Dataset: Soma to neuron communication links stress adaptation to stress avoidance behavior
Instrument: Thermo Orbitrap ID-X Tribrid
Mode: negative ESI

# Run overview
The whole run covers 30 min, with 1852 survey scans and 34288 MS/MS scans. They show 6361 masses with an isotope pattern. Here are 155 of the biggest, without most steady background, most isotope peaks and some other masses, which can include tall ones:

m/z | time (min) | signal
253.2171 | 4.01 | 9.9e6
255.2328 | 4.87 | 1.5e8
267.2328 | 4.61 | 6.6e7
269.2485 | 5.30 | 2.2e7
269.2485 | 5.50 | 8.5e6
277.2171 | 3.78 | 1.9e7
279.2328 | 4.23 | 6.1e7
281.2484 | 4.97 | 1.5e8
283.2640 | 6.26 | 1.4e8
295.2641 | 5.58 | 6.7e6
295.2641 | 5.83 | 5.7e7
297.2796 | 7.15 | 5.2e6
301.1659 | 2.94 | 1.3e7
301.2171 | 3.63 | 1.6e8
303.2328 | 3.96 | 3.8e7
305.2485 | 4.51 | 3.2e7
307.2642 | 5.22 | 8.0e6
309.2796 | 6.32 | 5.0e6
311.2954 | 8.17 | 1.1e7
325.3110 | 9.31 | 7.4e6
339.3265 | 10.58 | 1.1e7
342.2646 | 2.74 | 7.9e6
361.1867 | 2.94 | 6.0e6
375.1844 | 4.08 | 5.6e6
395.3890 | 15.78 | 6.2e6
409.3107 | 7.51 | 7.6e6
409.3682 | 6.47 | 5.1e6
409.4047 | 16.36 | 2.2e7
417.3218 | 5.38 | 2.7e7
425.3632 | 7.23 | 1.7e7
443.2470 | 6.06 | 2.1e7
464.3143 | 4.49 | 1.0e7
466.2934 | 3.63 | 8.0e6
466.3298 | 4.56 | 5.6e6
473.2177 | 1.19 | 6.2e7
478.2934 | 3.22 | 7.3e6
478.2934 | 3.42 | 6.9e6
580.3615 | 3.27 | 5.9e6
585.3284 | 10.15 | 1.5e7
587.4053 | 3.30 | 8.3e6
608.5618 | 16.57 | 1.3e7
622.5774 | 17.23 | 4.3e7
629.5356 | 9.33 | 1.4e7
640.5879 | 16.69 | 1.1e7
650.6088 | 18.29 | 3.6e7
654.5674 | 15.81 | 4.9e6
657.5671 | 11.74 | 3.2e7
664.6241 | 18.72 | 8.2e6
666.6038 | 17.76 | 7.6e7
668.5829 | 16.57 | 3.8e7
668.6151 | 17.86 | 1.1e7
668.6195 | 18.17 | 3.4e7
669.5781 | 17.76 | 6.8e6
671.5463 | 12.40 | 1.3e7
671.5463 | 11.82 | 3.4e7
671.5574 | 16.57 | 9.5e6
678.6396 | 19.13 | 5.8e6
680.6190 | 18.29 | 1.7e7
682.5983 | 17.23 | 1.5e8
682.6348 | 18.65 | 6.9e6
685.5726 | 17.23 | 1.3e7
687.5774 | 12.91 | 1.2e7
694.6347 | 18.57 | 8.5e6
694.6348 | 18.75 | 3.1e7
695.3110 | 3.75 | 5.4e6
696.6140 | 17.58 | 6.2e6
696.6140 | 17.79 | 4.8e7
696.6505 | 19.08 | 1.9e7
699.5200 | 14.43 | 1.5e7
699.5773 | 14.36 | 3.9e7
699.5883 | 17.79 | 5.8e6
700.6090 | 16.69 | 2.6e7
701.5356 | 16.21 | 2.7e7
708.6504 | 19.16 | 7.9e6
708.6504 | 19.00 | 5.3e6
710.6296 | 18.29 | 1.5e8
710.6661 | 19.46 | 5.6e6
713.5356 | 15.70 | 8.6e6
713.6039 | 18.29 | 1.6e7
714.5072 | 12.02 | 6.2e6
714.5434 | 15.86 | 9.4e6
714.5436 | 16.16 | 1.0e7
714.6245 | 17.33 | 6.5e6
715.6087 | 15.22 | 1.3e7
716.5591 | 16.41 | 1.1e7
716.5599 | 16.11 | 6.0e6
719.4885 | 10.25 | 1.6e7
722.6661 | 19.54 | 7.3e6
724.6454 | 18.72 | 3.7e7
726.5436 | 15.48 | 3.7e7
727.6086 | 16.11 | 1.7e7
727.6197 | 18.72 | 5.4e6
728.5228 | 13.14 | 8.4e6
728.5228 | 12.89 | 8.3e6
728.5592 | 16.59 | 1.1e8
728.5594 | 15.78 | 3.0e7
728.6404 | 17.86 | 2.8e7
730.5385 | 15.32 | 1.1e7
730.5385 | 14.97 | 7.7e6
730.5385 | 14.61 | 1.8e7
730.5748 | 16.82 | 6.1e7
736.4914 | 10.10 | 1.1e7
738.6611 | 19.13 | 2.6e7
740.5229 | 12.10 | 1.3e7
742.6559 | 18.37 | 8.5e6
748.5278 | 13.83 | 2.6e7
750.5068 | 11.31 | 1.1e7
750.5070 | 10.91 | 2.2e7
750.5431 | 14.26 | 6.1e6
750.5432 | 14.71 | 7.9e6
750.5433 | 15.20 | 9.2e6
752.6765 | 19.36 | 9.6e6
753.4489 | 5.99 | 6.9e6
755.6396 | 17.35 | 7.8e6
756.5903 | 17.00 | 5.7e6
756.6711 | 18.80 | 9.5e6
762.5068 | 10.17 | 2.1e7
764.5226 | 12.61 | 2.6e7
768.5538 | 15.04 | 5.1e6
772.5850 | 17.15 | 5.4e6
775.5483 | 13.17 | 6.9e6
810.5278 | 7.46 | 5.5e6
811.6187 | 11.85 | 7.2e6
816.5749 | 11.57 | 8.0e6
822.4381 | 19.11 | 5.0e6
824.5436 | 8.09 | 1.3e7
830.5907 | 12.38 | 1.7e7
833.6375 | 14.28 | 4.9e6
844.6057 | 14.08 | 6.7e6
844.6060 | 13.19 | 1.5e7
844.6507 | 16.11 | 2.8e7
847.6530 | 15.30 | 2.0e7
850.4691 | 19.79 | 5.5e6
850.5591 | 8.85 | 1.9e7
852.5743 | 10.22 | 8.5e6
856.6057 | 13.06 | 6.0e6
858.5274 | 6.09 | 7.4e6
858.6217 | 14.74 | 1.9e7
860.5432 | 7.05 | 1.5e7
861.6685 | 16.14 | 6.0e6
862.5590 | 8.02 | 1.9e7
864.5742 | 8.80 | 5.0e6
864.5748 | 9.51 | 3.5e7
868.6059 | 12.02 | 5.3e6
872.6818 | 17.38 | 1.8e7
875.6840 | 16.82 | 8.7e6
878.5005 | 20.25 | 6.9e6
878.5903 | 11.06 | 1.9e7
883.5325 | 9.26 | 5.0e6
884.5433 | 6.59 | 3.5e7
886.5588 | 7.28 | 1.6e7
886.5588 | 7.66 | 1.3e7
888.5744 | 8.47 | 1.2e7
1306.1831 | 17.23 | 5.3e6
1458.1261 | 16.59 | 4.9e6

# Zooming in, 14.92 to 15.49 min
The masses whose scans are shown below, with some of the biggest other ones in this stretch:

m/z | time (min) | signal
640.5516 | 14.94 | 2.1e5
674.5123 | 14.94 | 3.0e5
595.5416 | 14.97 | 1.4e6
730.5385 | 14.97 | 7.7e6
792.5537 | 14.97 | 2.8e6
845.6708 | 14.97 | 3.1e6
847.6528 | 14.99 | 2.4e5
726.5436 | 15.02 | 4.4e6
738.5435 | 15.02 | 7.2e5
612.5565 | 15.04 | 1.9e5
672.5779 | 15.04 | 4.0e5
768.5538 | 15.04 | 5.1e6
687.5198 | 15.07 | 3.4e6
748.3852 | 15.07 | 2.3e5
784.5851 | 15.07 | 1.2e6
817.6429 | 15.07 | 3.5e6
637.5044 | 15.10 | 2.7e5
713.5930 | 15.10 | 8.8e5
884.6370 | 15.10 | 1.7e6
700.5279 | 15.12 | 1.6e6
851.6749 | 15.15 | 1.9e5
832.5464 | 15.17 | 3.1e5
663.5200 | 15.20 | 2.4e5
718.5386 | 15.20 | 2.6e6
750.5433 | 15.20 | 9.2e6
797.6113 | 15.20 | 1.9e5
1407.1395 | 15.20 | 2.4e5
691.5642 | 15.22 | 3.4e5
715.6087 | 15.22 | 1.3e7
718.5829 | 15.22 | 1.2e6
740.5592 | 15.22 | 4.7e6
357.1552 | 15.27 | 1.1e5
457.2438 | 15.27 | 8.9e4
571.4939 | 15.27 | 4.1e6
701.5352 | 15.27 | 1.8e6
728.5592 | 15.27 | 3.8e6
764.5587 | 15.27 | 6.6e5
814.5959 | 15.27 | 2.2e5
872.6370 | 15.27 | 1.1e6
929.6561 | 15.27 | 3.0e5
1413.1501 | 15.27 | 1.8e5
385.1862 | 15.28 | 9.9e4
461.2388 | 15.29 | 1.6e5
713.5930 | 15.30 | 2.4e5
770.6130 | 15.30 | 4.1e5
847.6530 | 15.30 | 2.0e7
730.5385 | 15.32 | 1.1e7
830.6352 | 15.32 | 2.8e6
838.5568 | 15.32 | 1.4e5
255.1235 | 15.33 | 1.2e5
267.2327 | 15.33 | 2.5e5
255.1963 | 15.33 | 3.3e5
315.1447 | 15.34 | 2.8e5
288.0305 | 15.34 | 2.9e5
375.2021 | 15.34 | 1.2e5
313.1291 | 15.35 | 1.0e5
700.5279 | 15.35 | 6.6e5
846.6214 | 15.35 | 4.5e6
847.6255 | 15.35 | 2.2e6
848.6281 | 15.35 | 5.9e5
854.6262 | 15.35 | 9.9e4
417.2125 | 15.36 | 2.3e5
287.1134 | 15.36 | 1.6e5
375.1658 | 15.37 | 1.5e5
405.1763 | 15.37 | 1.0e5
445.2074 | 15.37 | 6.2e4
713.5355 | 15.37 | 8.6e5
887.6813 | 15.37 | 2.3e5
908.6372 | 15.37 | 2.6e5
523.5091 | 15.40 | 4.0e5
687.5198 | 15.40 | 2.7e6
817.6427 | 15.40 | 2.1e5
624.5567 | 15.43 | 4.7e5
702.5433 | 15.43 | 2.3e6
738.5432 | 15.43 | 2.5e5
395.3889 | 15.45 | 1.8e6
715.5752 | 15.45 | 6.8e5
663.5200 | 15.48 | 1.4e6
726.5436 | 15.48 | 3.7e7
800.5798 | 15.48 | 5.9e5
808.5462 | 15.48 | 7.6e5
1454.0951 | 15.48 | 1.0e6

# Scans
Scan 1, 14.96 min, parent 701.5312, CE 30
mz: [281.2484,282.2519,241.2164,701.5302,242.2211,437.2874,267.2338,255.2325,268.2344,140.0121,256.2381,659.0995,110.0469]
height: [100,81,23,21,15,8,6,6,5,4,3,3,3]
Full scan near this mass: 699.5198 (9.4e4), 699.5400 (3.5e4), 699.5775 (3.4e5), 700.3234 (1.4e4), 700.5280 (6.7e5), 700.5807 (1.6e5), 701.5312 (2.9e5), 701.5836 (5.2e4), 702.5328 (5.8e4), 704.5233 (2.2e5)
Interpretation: Lipid PE O-34:2 (C39H76NO7P, [M-H]-); chains and positions are not fixed. What was isolated is the M+1 isotope of that ion.

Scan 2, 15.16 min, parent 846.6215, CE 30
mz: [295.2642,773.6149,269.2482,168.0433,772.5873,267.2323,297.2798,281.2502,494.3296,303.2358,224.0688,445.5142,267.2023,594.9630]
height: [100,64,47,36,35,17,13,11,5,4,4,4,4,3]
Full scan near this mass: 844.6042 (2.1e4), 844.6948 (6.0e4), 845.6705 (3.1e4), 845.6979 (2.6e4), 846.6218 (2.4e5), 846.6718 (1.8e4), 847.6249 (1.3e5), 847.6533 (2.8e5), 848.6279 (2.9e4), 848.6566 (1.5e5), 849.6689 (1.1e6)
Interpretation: Lipid: PC 17:0_19:1 (C44H86NO8P, [M+CH3COO]-).
Peak assignments:
  m/z 772.5873 C43H83NO8P-
  m/z 297.2798 C19H37O2-
  m/z 295.2642 C19H35O2-
  m/z 269.2482 C17H33O2-
  m/z 267.2323 C17H31O2-
  m/z 224.0688 C7H15NO5P-
  m/z 168.0433 C4H11NO4P-

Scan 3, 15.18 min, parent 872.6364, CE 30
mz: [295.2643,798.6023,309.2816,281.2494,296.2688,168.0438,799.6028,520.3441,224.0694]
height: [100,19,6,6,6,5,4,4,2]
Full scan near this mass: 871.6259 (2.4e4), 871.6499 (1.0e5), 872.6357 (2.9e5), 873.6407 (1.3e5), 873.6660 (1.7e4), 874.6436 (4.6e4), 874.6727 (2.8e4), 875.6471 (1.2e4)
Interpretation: phosphatidylcholine; PC 19:1_19:1; C46H88NO8P; [M+CH3COO]-. Chain lengths come from the fragments; sn-positions and double-bond positions are open.
Peak assignments:
  m/z 798.6023 C45H85NO8P-
  m/z 295.2643 C19H35O2-
  m/z 281.2494 C18H33O2-
  m/z 168.0438 C4H11NO4P-

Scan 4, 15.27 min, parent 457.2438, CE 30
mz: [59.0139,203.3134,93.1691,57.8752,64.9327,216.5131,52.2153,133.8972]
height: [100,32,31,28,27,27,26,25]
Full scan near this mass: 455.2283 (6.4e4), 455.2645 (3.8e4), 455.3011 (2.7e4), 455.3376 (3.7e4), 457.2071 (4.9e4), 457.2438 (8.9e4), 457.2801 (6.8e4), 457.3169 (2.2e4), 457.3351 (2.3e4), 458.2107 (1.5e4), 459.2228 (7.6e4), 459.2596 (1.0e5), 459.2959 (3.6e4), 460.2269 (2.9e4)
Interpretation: Tentative composition C23H37O9-. This ion alone may not settle the call. Much of the strong signal is not assigned to this ion. The spectrum may be mixed.

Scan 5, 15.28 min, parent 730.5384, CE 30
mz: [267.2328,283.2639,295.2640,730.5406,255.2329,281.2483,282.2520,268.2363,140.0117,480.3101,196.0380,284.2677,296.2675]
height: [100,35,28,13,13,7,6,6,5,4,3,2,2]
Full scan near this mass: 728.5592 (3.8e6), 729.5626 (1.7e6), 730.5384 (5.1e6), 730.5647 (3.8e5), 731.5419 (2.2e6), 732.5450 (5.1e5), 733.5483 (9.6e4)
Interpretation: Level 3: PE 35:1 | C40H78NO8P | [M-H]-.
Peak assignments:
  m/z 730.5406 precursor
  m/z 480.3101 C23H47NO7P-
  m/z 295.2640 C19H35O2-
  m/z 283.2639 C18H35O2-
  m/z 281.2483 C18H33O2-
  m/z 267.2328 C17H31O2-
  m/z 255.2329 C16H31O2-
  m/z 140.0117 C2H7NO4P-

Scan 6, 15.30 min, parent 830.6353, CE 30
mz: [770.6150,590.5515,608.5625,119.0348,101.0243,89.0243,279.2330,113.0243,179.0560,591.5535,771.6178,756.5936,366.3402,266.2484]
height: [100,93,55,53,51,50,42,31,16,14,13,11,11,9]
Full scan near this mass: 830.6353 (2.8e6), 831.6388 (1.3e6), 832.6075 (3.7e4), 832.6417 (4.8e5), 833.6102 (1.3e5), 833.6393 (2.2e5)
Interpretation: Ion C46H88NO11-, likely [M+CH3COO]- of C44H85NO9; structure open. Class: Fatty Acyls.
Peak assignments:
  m/z 770.6150 C44H84NO9-
  m/z 608.5625 C38H74NO4-
  m/z 590.5515 C38H72NO3-
  m/z 279.2330 C18H31O2-
  m/z 266.2484 C17H32NO-
  m/z 179.0560 C6H11O6-
  m/z 119.0348 C4H7O4-
  m/z 113.0243 C5H5O3-
  m/z 101.0243 C4H5O3-
  m/z 89.0243 C3H5O3-

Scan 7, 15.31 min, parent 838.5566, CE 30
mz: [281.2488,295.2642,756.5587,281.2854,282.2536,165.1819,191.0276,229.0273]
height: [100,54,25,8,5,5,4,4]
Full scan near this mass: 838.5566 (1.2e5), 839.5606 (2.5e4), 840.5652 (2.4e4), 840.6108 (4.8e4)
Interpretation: Tentatively the lipid PE 38:2 (C43H82NO8P, [M-H+HCOONa]-). This ion alone may not settle the call.
Peak assignments:
  m/z 295.2642 C19H35O2-
  m/z 281.2854 C19H37O-
  m/z 281.2488 C18H33O2-

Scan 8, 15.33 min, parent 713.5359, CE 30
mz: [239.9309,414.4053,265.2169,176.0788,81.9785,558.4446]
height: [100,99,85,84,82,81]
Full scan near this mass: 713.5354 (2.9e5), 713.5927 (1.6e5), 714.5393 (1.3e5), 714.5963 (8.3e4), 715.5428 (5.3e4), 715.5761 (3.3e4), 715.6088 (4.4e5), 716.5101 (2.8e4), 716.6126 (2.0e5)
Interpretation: Tentative composition C44H73O7-. This scan alone may not settle the call. Much of the strong signal is not assigned to this ion.

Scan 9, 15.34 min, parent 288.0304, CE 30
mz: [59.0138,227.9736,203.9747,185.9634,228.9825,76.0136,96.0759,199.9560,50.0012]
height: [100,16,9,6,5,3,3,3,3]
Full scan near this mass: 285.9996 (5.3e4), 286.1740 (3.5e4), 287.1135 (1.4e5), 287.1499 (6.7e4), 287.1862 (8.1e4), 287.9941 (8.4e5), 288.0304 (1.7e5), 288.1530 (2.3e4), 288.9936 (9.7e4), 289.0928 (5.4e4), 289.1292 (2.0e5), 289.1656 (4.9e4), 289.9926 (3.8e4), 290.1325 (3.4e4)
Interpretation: Candidate ion formulas, none certain: C11H12Cl2N3O2- 0.42. The spectrum may be mixed.

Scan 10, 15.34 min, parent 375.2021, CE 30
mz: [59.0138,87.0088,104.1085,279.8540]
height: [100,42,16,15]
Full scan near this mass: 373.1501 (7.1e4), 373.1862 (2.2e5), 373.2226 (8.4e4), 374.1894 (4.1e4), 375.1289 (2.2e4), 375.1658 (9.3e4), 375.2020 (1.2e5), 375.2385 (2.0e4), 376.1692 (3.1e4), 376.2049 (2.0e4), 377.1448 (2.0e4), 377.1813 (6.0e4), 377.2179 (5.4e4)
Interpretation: Ion formula C18H31O8-; adduct and structure open.
Peak assignments:
  m/z 87.0088 C3H3O3-
  m/z 59.0138 C2H3O2-

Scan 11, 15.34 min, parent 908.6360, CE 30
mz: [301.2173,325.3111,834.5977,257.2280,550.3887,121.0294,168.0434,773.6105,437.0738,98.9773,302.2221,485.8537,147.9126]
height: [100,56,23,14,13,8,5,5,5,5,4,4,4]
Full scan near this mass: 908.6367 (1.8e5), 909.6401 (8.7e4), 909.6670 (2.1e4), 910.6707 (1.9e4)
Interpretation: Lipid: PC 20:5_21:0 (C49H88NO8P, [M+CH3COO]-).
Peak assignments:
  m/z 550.3887 C28H57NO7P-
  m/z 325.3111 C21H41O2-
  m/z 301.2173 C20H29O2-
  m/z 257.2280 C19H29-
  m/z 168.0434 C4H11NO4P-
  m/z 121.0294 C7H5O2-

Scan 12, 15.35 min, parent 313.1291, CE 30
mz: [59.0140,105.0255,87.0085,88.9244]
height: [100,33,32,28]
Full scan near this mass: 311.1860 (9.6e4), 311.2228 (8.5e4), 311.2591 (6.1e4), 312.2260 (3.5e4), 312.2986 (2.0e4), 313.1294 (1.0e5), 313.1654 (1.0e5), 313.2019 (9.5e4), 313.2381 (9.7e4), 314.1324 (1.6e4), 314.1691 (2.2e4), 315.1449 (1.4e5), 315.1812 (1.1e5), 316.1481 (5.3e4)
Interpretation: Tentative composition C15H21O7-. The spectrum may be mixed.
Peak assignments:
  m/z 87.0085 C3H3O3-
  m/z 59.0140 C2H3O2-

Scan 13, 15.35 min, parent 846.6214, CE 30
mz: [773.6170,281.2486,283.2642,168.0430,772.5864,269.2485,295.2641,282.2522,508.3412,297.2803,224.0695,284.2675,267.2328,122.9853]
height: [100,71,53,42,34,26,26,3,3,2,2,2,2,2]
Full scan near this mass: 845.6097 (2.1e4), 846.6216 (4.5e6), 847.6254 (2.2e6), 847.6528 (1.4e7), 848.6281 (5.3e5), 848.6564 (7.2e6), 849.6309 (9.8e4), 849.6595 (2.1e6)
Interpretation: Lipid: PC 36:1 (C44H86NO8P, [M+CH3COO]-).
Peak assignments:
  m/z 772.5864 C43H83NO8P-
  m/z 295.2641 C19H35O2-
  m/z 283.2642 C18H35O2-
  m/z 281.2486 C18H33O2-
  m/z 269.2485 C17H33O2-
  m/z 168.0430 C4H11NO4P-

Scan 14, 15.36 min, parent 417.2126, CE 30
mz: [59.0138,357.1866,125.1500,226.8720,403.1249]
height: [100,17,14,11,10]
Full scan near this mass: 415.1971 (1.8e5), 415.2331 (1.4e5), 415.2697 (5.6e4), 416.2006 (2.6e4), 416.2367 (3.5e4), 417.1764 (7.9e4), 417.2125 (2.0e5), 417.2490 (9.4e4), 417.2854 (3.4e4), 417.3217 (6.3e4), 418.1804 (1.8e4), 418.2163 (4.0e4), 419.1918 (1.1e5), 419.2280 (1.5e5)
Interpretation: Ion formula C20H33O9-; adduct and structure open. This scan alone may not settle the call. The spectrum may be mixed.
Peak assignments:
  m/z 59.0138 C2H3O2-

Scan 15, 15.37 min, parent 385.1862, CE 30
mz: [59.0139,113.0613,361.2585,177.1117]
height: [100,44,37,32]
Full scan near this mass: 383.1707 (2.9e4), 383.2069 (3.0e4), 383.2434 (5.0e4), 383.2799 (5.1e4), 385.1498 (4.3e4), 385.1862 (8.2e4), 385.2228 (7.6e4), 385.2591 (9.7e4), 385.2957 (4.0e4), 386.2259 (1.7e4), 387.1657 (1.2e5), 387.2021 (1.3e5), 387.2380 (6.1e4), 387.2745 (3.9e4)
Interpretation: Ion formula C19H29O8-; adduct and structure open.
Peak assignments:
  m/z 113.0613 C6H9O2-
  m/z 59.0139 C2H3O2-

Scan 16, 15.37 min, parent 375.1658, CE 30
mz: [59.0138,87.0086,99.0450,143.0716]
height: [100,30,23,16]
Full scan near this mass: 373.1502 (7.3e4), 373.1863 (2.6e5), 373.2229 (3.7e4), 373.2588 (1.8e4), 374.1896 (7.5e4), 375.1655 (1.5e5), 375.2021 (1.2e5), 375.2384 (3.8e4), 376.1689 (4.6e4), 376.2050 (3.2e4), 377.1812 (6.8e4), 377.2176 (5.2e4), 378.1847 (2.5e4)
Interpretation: Tentative composition C17H27O9-. The spectrum may be mixed.
Peak assignments:
  m/z 143.0716 C7H11O3-
  m/z 99.0450 C5H7O2-
  m/z 87.0086 C3H3O3-
  m/z 59.0138 C2H3O2-

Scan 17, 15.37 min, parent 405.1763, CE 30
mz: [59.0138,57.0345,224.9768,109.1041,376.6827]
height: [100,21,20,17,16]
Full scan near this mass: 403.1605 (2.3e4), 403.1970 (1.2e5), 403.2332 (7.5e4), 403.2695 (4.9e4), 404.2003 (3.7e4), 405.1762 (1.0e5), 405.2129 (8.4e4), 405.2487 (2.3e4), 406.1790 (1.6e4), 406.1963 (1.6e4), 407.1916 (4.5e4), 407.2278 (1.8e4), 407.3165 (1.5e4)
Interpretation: Tentative composition C18H29O10-. The spectrum may be mixed.
Peak assignments:
  m/z 59.0138 C2H3O2-
  m/z 57.0345 C3H5O-

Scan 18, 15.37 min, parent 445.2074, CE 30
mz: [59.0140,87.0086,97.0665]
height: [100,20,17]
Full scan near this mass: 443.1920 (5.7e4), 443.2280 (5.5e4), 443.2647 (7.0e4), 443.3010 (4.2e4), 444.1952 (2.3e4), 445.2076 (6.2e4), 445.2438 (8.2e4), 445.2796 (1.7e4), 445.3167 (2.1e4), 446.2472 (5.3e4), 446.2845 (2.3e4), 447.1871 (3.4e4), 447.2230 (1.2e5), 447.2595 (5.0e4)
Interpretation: Tentative composition C21H33O10-. This scan alone may not settle the call. The spectrum may be mixed.
Peak assignments:
  m/z 97.0665 C6H9O-
  m/z 87.0086 C3H3O3-
  m/z 59.0140 C2H3O2-

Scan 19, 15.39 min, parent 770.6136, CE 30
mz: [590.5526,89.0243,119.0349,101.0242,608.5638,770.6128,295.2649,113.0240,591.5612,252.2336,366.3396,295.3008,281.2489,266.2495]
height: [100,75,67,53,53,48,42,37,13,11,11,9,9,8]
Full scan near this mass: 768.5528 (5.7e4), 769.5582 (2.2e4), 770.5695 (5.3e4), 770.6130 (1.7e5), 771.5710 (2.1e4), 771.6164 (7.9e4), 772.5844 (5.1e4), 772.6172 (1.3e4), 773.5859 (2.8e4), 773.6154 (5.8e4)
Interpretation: Appears at about the same time as scan 6, and the two masses fit one molecule, C44H85NO9, as [M+CH3COO]- there and [M-H]- here. So this ion is probably C44H84NO9-.
Peak assignments:
  m/z 770.6128 precursor
  m/z 608.5638 C38H74NO4-
  m/z 590.5526 C38H72NO3-
  m/z 295.3008 C20H39O-
  m/z 295.2649 C19H35O2-
  m/z 281.2489 C18H33O2-
  m/z 266.2495 C17H32NO-
  m/z 252.2336 C16H30NO-
  m/z 119.0349 C4H7O4-
  m/z 113.0240 C5H5O3-
  m/z 101.0242 C4H5O3-
  m/z 89.0243 C3H5O3-

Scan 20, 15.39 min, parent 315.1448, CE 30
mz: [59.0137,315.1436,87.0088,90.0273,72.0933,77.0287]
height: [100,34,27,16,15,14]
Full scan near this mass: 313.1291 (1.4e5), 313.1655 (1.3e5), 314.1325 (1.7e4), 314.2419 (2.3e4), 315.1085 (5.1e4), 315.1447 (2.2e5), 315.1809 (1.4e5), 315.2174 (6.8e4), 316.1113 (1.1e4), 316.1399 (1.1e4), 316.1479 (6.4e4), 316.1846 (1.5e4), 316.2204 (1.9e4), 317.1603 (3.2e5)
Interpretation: Tentative composition C15H23O7-. This scan alone may not settle the call. The spectrum may be mixed.
Peak assignments:
  m/z 315.1436 precursor
  m/z 87.0088 C3H3O3-
  m/z 59.0137 C2H3O2-

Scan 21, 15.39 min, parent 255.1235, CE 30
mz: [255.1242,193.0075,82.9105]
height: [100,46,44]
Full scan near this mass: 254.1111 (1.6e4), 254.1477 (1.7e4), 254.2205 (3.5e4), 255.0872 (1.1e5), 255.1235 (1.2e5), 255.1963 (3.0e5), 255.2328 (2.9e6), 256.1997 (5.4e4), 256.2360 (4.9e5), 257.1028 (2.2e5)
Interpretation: Tentative composition C13H19O5-. This scan alone may not settle the call. The spectrum may be mixed.

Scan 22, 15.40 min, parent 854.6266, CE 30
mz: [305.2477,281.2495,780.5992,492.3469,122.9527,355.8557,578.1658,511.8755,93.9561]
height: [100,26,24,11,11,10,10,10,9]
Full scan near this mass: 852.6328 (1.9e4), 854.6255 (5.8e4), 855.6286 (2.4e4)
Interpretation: Ion C48H89NO9P-, likely [M+CH3COO]- of C46H86NO7P; structure open.
Peak assignments:
  m/z 492.3469 C25H51NO6P-
  m/z 305.2477 C20H33O2-
  m/z 281.2495 C18H33O2-

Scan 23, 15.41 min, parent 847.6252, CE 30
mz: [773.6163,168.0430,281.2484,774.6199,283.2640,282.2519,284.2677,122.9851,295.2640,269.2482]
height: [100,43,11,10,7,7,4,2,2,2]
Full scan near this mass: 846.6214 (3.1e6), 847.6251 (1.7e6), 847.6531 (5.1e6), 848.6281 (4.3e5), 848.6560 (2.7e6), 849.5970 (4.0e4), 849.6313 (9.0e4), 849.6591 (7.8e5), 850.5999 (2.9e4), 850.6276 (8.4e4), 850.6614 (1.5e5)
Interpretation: Tentative composition C46H89NO10P-. What was isolated is the M+1 isotope of that ion. The spectrum may be mixed.

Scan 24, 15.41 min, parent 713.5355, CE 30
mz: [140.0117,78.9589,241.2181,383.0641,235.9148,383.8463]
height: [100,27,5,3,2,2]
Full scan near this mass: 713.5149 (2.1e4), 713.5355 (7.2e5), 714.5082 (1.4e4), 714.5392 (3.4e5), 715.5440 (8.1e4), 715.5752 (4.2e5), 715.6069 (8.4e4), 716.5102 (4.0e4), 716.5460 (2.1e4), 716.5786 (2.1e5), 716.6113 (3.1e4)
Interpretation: Tentative composition C44H73O7-. This scan alone may not settle the call.
Peak assignments:
  m/z 241.2181 C15H29O2-
  m/z 140.0117 C6H4O4-•

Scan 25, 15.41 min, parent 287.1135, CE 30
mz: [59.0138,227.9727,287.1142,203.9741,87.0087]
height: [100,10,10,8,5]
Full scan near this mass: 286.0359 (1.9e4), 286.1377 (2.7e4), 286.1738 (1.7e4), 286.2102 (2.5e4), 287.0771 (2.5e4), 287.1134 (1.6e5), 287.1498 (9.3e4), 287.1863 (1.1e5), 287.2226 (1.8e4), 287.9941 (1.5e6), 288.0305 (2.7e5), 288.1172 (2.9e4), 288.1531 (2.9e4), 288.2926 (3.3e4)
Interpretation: Tentative composition C13H19O7-. The spectrum may be mixed.
Peak assignments:
  m/z 287.1142 precursor
  m/z 87.0087 C3H3O3-
  m/z 59.0138 C2H3O2-

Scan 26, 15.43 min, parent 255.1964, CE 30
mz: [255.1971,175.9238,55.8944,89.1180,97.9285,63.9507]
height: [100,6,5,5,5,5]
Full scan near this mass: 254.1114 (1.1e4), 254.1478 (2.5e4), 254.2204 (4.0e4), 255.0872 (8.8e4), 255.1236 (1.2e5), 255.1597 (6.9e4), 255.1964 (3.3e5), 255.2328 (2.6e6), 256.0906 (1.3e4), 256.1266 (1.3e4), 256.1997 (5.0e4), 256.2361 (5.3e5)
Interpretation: Ion formula C15H27O3-; adduct and structure open. This scan alone may not settle the call. The spectrum may be mixed.

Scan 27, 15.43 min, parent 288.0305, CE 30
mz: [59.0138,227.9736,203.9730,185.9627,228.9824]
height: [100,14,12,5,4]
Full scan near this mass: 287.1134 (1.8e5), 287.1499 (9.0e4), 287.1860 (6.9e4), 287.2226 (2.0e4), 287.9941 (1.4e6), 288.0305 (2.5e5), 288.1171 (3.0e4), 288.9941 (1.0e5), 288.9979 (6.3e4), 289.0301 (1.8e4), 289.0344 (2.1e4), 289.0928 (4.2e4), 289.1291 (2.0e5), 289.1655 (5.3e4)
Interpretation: Candidate ion formulas, none certain: C7H15NO7PS- 0.09. The spectrum may be mixed.

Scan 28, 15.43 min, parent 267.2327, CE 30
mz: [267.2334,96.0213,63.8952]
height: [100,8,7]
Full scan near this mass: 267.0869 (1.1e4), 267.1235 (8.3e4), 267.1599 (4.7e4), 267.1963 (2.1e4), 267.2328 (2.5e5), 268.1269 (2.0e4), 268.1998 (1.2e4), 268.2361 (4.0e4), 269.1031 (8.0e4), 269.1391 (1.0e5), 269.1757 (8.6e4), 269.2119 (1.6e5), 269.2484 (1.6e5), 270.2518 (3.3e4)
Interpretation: Tentative composition C17H31O2-. This scan alone may not settle the call.

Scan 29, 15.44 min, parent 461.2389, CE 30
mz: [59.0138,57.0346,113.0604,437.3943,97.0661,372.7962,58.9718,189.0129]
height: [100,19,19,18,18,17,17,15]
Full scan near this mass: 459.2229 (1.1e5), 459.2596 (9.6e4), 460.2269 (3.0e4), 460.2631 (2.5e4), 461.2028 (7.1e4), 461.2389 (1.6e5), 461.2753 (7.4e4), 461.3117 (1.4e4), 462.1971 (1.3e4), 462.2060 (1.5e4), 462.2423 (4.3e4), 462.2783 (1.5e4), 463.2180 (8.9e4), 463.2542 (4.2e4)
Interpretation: Tentative composition C22H37O10-. The spectrum may be mixed.
Peak assignments:
  m/z 113.0604 C6H9O2-
  m/z 97.0661 C6H9O-
  m/z 59.0138 C2H3O2-
  m/z 57.0346 C3H5O-

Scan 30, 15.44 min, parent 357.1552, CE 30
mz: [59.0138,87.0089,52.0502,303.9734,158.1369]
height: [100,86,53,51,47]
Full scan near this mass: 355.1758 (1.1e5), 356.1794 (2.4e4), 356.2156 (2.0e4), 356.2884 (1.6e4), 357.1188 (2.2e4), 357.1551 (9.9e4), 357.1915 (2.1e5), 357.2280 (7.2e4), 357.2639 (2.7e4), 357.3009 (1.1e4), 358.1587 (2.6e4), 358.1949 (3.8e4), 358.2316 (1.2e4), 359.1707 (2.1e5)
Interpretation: Tentative composition C17H25O8-. The spectrum may be mixed.
Peak assignments:
  m/z 87.0089 C3H3O3-
  m/z 59.0138 C2H3O2-

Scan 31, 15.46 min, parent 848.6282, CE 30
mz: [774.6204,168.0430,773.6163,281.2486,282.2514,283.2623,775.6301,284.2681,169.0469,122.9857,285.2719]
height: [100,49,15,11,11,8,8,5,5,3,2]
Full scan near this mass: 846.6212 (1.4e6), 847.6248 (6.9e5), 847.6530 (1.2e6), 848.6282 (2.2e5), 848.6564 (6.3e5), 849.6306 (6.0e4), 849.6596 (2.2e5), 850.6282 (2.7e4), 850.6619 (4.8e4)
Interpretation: Tentative composition C46H89NO10P-. What was isolated is the M+2 isotope of that ion. The spectrum may be mixed.

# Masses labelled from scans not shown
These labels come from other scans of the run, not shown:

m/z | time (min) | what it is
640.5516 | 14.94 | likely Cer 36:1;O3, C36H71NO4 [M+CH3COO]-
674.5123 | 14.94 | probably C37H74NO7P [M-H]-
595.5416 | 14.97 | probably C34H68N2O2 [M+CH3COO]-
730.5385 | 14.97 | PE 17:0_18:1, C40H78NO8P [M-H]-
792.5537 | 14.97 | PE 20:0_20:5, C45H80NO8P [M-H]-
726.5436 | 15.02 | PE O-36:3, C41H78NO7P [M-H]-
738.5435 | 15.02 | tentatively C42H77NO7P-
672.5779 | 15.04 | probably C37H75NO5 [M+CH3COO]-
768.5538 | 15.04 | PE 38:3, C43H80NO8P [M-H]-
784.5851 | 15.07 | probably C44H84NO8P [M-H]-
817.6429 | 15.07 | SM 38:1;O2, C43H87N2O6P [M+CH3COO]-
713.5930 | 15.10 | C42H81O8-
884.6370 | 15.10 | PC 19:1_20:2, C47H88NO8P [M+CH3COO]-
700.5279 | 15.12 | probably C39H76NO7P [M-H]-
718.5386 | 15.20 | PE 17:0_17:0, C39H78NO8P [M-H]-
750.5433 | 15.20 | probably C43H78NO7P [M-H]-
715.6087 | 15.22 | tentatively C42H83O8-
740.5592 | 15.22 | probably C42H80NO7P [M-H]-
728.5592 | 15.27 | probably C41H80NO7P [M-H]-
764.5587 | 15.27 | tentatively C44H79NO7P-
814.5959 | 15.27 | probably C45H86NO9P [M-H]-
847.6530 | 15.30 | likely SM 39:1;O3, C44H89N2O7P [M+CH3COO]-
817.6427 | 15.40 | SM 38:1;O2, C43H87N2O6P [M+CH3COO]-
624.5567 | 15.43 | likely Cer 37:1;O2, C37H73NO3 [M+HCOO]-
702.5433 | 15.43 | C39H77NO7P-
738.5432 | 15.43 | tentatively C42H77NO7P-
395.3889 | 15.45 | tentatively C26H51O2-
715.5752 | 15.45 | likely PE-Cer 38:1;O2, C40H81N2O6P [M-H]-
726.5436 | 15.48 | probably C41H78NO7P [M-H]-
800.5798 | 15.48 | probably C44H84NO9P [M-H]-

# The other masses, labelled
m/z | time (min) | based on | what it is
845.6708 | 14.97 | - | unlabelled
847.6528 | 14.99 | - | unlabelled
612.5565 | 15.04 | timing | probably [M-H]- of the molecule that gives 672.5779 (C37H75NO5)
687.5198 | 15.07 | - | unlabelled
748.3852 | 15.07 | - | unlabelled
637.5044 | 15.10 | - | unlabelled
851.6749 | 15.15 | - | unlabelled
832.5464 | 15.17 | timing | probably [M-H+CH3COONa]- of the molecule that gives 750.5433 (C43H78NO7P)
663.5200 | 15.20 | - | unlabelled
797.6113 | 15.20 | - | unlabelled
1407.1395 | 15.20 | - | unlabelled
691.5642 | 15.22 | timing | probably [M+Cl]- of the molecule that gives 715.6087 (tentatively C40H80O6)
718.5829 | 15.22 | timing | probably [M+NO3]- of the molecule that gives 715.6087 (tentatively C40H80O6)
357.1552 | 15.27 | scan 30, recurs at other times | tentatively C17H25O8- (the spectrum may be mixed) (perhaps background, or a peak's tail)
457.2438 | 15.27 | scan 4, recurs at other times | tentatively C23H37O9- (the spectrum may be mixed) (perhaps background, or a peak's tail)
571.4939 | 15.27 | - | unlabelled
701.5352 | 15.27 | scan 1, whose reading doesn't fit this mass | unlabelled
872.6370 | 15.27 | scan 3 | PC 19:1_19:1, C46H88NO8P [M+CH3COO]-
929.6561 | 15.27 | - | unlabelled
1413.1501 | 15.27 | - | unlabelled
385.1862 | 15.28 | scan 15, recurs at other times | C19H29O8- (perhaps background, or a peak's tail)
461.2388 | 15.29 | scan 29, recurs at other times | tentatively C22H37O10- (the spectrum may be mixed) (perhaps background, or a peak's tail)
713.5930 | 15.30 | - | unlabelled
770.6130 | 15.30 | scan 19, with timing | probably [M-H]- of the molecule that gives 830.6352 (C44H85NO9)
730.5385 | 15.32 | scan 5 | PE 35:1, C40H78NO8P [M-H]-
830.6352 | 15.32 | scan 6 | probably C44H85NO9 [M+CH3COO]-
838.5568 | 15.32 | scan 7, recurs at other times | tentatively PE 38:2, C43H82NO8P [M-H+HCOONa]- (perhaps background, or a peak's tail)
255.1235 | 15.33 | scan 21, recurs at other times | tentatively C13H19O5- (the spectrum may be mixed) (perhaps background, or a peak's tail)
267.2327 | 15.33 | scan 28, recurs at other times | tentatively C17H31O2- (perhaps background, or a peak's tail)
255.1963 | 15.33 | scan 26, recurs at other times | probably C15H27O3- (the spectrum may be mixed) (perhaps background, or a peak's tail)
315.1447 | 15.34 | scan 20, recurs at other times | tentatively C15H23O7- (the spectrum may be mixed) (perhaps background, or a peak's tail)
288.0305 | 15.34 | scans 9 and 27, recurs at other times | unlabelled (perhaps background, or a peak's tail)
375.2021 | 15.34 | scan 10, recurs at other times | C18H31O8- (perhaps background, or a peak's tail)
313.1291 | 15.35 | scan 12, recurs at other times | tentatively C15H21O7- (the spectrum may be mixed) (perhaps background, or a peak's tail)
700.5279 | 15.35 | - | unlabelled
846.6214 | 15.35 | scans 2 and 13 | PC 17:0_19:1, C44H86NO8P [M+CH3COO]-
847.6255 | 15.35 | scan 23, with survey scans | probably an isotope peak of 846.6214
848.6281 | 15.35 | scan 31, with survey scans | probably an isotope peak of 846.6214
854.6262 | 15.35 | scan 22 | probably C46H86NO7P [M+CH3COO]-
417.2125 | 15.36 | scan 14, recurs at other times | probably C20H33O9- (the spectrum may be mixed) (perhaps background, or a peak's tail)
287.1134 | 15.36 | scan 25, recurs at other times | tentatively C13H19O7- (the spectrum may be mixed) (perhaps background, or a peak's tail)
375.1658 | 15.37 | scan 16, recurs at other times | tentatively C17H27O9- (the spectrum may be mixed) (perhaps background, or a peak's tail)
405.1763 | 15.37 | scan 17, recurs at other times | tentatively C18H29O10- (the spectrum may be mixed) (perhaps background, or a peak's tail)
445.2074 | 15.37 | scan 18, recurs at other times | tentatively C21H33O10- (the spectrum may be mixed) (perhaps background, or a peak's tail)
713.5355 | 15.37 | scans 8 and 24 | tentatively C44H73O7- (the spectrum may be mixed)
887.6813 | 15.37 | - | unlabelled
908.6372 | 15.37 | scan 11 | PC 20:5_21:0, C49H88NO8P [M+CH3COO]-
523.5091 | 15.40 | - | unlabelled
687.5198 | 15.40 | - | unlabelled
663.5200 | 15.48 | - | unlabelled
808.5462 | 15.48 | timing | probably [M-H+CH3COONa]- of the molecule that gives 726.5436 (C41H78NO7P)
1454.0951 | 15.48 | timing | probably [2M-H]- of the molecule that gives 726.5436 (C41H78NO7P)

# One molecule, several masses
- At 15.04 min, 2 masses probably come from one molecule, C37H75NO5: 672.5779 [M+CH3COO]- and 612.5565 [M-H]-.
- At 15.20 min, 2 masses probably come from one molecule, C43H78NO7P: 750.5433 [M-H]- and 832.5464 [M-H+CH3COONa]-.
- At 15.22 min, 3 masses probably come from one molecule, C40H80O6: 715.6087 [M+CH3COO]-, 691.5642 [M+Cl]- and 718.5829 [M+NO3]-.
- At 15.32 min, 2 masses probably come from one molecule, C44H85NO9: 830.6352 [M+CH3COO]- and 770.6130 [M-H]-.
- At 15.48 min, 3 masses probably come from one molecule, C41H78NO7P: 726.5436 [M-H]-, 808.5462 [M-H+CH3COONa]- and 1454.0951 [2M-H]-.